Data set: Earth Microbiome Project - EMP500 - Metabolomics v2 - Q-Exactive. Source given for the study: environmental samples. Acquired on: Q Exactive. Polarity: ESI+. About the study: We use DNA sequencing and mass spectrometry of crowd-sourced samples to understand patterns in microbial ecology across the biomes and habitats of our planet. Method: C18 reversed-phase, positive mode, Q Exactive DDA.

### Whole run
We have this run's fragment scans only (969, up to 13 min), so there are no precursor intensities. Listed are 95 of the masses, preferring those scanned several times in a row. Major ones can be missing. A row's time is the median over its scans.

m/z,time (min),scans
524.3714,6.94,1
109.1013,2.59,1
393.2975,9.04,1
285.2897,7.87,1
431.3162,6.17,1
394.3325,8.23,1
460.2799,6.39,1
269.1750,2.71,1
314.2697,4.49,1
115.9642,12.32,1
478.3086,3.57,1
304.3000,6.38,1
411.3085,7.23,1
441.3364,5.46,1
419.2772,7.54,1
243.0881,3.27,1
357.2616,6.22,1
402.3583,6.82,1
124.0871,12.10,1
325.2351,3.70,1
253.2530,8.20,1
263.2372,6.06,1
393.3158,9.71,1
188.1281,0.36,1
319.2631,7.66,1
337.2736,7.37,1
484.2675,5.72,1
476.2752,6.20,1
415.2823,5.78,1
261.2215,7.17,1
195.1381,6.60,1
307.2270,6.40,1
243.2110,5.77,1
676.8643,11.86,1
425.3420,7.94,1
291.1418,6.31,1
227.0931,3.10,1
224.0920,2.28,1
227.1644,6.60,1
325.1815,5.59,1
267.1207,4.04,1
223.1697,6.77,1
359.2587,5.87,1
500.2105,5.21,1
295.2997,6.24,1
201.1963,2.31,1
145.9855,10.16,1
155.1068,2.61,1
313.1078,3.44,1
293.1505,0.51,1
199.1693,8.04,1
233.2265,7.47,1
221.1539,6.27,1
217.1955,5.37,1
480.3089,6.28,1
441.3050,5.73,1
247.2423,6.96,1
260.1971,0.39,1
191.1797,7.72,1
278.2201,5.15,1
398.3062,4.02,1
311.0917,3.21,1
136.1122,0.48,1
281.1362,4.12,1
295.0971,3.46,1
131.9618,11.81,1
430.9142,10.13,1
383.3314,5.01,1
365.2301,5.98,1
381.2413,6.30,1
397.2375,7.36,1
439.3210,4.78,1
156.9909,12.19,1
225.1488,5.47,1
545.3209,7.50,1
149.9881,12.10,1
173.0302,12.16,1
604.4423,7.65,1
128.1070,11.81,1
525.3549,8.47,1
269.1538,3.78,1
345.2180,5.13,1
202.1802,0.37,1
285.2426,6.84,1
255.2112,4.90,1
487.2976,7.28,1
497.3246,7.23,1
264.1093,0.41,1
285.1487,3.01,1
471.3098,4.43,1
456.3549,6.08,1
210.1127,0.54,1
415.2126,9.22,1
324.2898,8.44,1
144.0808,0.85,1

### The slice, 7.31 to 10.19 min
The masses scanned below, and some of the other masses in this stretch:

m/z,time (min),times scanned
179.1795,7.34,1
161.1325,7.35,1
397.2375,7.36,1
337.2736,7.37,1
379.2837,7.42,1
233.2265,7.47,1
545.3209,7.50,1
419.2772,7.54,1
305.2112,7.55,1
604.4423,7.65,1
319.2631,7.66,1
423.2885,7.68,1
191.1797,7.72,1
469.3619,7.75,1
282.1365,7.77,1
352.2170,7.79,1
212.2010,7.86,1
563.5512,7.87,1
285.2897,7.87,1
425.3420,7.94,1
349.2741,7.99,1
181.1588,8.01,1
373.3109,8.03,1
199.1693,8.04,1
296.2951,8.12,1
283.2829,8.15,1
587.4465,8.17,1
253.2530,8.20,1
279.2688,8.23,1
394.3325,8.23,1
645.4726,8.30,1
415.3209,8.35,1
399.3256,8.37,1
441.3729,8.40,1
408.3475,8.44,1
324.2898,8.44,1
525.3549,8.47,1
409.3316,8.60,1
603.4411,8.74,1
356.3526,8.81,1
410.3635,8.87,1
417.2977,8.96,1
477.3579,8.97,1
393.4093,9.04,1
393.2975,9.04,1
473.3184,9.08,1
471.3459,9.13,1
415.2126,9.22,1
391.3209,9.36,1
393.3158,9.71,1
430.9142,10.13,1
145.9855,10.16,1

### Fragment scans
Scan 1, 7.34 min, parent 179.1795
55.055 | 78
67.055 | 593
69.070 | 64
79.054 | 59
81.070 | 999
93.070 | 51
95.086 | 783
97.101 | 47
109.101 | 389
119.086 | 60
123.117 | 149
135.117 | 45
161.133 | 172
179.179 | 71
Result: The ion is C13H23+.
Peak assignments: 55.055 = C4H7+; 67.055 = C5H7+; 69.070 = C5H9+; 79.054 = C6H7+; 81.070 = C6H9+; 93.070 = C7H9+; 95.086 = C7H11+; 97.101 = C7H13+; 109.101 = C8H13+; 123.117 = C9H15+; 179.179 = C13H23+ (precursor)

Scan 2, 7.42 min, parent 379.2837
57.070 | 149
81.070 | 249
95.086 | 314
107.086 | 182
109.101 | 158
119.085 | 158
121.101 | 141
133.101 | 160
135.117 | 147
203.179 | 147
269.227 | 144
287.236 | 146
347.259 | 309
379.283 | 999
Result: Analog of MG 18:3; mass difference +26.0157, +C2H2. So [M+H]+ of C23H38O4. The formula is firmer than the structure.
Peak assignments: 57.070 = C4H9+; 81.070 = C6H9+; 95.086 = C7H11+; 107.086 = C8H11+; 109.101 = C8H13+; 119.085 = C9H11+; 133.101 = C10H13+; 203.179 = C15H23+; 269.227 = C20H29+; 287.236 = C20H31O+; 379.283 = C23H39O4+ (precursor)

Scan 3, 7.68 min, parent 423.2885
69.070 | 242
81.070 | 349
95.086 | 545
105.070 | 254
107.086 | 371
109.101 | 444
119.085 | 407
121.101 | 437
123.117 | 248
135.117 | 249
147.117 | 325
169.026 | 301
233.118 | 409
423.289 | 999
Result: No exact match. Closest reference: enoxolone, CC1(C(=O)O)CCC2(C)CCC3(C)C(=CC(=O)C4C5(C)CCC(O)C(C)(C)C5CCC43C)C2C1 ([M+H-H2O]+ 453.3363), shifted by -30.0470 (-C2H6). Ion formula C28H39O3+. The link is tentative.
Peak assignments: 69.070 = C5H9+; 81.070 = C6H9+; 95.086 = C7H11+; 105.070 = C8H9+; 107.086 = C8H11+; 109.101 = C8H13+; 119.085 = C9H11+; 123.117 = C9H15+; 147.117 = C11H15+; 423.289 = C28H39O3+ (precursor)

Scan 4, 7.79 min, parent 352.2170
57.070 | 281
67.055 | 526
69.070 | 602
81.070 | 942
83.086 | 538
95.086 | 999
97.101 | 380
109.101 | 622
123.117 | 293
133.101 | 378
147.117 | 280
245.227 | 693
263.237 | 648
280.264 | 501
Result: By mass alone: 147.117 C11H15+, 133.101 C10H13+, 123.117 C9H15+, 109.101 C8H13+, 97.101 C7H13+, 95.086 C7H11+, 83.086 C6H11+, 81.070 C6H9+, 69.070 C5H9+, 67.055 C5H7+, 57.070 C4H9+.

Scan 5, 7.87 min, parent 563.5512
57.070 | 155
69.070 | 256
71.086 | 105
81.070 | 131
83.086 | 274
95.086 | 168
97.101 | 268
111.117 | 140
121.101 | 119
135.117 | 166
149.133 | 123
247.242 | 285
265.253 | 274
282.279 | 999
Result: The ion is C36H71N2O2+.
Peak assignments: 57.070 = C4H9+; 69.070 = C5H9+; 71.086 = C5H11+; 81.070 = C6H9+; 83.086 = C6H11+; 95.086 = C7H11+; 97.101 = C7H13+; 111.117 = C8H15+; 149.133 = C11H17+; 247.242 = C18H31+; 265.253 = C18H33O+; 282.279 = C18H36NO+

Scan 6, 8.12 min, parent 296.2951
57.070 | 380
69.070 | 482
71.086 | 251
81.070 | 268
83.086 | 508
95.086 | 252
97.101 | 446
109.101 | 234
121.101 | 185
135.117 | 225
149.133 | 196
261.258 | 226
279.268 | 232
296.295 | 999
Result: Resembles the [M+H]+ spectrum of FA 22:1 amide (m/z 338.3417); the precursor differs by -C3H6. So [M+H]+ of C19H37NO. Most simply C3H6 fewer (shorter chain), position undetermined.
Peak assignments: 57.070 = C4H9+; 69.070 = C5H9+; 71.086 = C5H11+; 81.070 = C6H9+; 83.086 = C6H11+; 95.086 = C7H11+; 97.101 = C7H13+; 109.101 = C8H13+; 149.133 = C11H17+; 261.258 = C19H33+; 279.268 = C19H35O+; 296.295 = C19H38NO+ (precursor)

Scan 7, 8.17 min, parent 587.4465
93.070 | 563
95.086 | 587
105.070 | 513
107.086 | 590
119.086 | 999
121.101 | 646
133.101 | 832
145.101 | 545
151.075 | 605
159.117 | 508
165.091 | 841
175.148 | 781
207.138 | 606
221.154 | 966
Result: Tentative composition C40H59O3+. Another ion of the same compound would help confirm this.
Peak assignments: 93.070 = C7H9+; 95.086 = C7H11+; 105.070 = C8H9+; 107.086 = C8H11+; 119.086 = C9H11+; 133.101 = C10H13+; 145.101 = C11H13+; 151.075 = C9H11O2+; 159.117 = C12H15+; 165.091 = C10H13O2+; 175.148 = C13H19+; 207.138 = C13H19O2+; 221.154 = C14H21O2+

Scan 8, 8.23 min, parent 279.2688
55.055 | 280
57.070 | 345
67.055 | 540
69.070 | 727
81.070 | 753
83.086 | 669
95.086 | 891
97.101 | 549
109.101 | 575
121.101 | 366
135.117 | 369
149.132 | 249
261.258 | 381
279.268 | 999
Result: The ion is C19H35O+.
Peak assignments: 55.055 = C4H7+; 57.070 = C4H9+; 67.055 = C5H7+; 69.070 = C5H9+; 81.070 = C6H9+; 83.086 = C6H11+; 95.086 = C7H11+; 97.101 = C7H13+; 109.101 = C8H13+; 149.132 = C11H17+; 261.258 = C19H33+; 279.268 = C19H35O+ (precursor)

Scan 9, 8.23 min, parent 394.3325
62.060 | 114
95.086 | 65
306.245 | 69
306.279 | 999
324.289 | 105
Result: The ion is C24H44NO3+.
Peak assignments: 62.060 = C2H8NO+; 95.086 = C7H11+; 306.279 = C20H36NO+

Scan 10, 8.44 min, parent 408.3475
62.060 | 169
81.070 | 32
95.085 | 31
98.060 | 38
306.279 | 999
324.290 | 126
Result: The ion is C25H46NO3+.
Peak assignments: 62.060 = C2H8NO+; 306.279 = C20H36NO+; 324.290 = C20H38NO2+

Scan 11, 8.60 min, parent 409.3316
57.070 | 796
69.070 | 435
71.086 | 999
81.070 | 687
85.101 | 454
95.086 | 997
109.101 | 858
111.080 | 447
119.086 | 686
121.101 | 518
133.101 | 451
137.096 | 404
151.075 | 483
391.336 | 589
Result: Likely formula C25H44O4 ([M+H]+, ion C25H45O4+).
Peak assignments: 57.070 = C4H9+; 69.070 = C5H9+; 71.086 = C5H11+; 81.070 = C6H9+; 85.101 = C6H13+; 95.086 = C7H11+; 109.101 = C8H13+; 111.080 = C7H11O+; 119.086 = C9H11+; 133.101 = C10H13+; 137.096 = C9H13O+; 151.075 = C9H11O2+

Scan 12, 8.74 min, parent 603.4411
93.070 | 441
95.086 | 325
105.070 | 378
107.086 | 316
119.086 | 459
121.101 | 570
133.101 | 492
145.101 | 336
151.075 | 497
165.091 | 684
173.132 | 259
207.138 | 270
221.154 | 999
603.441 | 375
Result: Tentative composition C40H59O4+. Class: Prenol lipids.
Peak assignments: 93.070 = C7H9+; 95.086 = C7H11+; 105.070 = C8H9+; 107.086 = C8H11+; 119.086 = C9H11+; 133.101 = C10H13+; 145.101 = C11H13+; 151.075 = C9H11O2+; 165.091 = C10H13O2+; 173.132 = C13H17+; 207.138 = C13H19O2+; 221.154 = C14H21O2+; 603.441 = C40H59O4+ (precursor)

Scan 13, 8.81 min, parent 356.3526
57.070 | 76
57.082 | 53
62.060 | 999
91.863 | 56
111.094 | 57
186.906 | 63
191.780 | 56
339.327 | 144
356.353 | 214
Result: N-acylethanolamine; NAE 20:0; C22H45NO2; [M+H]+.
Peak assignments: 57.070 = C4H9+; 62.060 = C2H8NO+; 339.327 = C22H43O2+; 356.353 = C22H46NO2+ (precursor)

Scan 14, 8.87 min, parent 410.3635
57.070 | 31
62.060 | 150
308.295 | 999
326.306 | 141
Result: Tentative composition C25H48NO3+.
Peak assignments: 62.060 = C2H8NO+; 308.295 = C20H38NO+; 326.306 = C20H40NO2+

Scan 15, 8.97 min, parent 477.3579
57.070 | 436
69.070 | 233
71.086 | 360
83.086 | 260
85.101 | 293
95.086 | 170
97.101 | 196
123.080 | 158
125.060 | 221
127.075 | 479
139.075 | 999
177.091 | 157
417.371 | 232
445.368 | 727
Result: Tentative composition C29H49O5+. Another ion of the same compound would help confirm this.
Peak assignments: 57.070 = C4H9+; 69.070 = C5H9+; 71.086 = C5H11+; 83.086 = C6H11+; 85.101 = C6H13+; 95.086 = C7H11+; 97.101 = C7H13+; 123.080 = C8H11O+; 125.060 = C7H9O2+; 127.075 = C7H11O2+; 139.075 = C8H11O2+; 177.091 = C11H13O2+

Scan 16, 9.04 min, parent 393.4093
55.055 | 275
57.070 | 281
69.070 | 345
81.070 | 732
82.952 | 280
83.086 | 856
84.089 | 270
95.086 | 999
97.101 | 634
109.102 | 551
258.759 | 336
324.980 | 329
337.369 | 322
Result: Tentative composition C27H53O+.
Ranked candidates for C27H52O [M+H]+: CCCCCCCCCCCCCCCCCCCCCCCC=CC(C)=O (in silico), p=0.08; C=CCC(=O)CCCCCCCCCCCCCCCCCCCCCCC (in silico), p=0.03; not listed, p=0.89
Peak assignments: 55.055 = C4H7+; 57.070 = C4H9+; 69.070 = C5H9+; 81.070 = C6H9+; 83.086 = C6H11+; 95.086 = C7H11+; 97.101 = C7H13+; 109.102 = C8H13+

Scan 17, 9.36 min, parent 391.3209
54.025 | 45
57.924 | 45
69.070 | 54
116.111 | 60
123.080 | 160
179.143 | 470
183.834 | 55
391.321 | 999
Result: Tentative composition C25H43O3+.
Peak assignments: 69.070 = C5H9+; 123.080 = C8H11O+; 179.143 = C12H19O+; 391.321 = C25H43O3+ (precursor)

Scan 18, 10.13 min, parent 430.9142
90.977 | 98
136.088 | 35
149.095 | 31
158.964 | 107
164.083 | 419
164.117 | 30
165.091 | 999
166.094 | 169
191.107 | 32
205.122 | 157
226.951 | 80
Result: Reads as salt cluster ion. This scan alone may not settle the call.

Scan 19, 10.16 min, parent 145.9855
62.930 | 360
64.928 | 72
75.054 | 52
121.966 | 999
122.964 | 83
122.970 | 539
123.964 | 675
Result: Reads as inorganic or metal-containing ion.

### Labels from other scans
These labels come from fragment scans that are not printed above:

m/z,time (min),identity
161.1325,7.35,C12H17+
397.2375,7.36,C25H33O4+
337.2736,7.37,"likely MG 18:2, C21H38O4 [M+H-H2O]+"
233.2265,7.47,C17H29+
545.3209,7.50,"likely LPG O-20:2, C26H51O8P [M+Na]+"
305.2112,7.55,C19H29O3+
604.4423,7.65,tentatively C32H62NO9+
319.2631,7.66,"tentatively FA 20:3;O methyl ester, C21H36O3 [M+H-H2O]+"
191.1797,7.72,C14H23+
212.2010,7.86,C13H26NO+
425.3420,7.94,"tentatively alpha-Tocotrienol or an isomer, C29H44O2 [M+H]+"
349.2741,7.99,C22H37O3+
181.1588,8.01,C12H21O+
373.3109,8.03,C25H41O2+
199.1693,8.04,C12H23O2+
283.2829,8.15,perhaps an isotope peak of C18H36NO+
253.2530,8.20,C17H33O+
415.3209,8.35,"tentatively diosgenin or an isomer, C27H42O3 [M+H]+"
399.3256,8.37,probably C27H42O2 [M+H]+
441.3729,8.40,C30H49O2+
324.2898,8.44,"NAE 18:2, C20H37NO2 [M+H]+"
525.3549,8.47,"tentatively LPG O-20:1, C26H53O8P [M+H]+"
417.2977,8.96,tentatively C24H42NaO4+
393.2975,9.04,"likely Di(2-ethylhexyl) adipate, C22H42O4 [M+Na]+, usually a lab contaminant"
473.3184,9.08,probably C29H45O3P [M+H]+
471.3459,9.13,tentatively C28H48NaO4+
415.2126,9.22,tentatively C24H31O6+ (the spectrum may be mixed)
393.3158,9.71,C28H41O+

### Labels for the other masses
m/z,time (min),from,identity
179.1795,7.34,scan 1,C13H23+
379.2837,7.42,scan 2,probably C23H38O4 [M+H]+
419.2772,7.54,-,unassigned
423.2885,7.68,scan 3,C28H39O3+
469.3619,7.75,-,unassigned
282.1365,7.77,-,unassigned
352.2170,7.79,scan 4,unassigned
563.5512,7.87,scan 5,C36H71N2O2+
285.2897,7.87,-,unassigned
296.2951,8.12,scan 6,probably C19H37NO [M+H]+
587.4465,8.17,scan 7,tentatively C40H59O3+
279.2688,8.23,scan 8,C19H35O+
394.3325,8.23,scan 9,C24H44NO3+
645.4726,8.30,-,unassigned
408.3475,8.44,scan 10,C25H46NO3+
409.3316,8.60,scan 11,probably C25H44O4 [M+H]+
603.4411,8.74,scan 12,tentatively C40H59O4+
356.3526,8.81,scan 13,"NAE 20:0, C22H45NO2 [M+H]+"
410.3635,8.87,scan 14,tentatively C25H48NO3+
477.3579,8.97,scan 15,tentatively C29H49O5+
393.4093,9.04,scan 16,tentatively C27H53O+
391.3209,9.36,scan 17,tentatively C25H43O3+
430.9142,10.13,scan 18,probably a salt cluster ion
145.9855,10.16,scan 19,probably an inorganic or metal-containing ion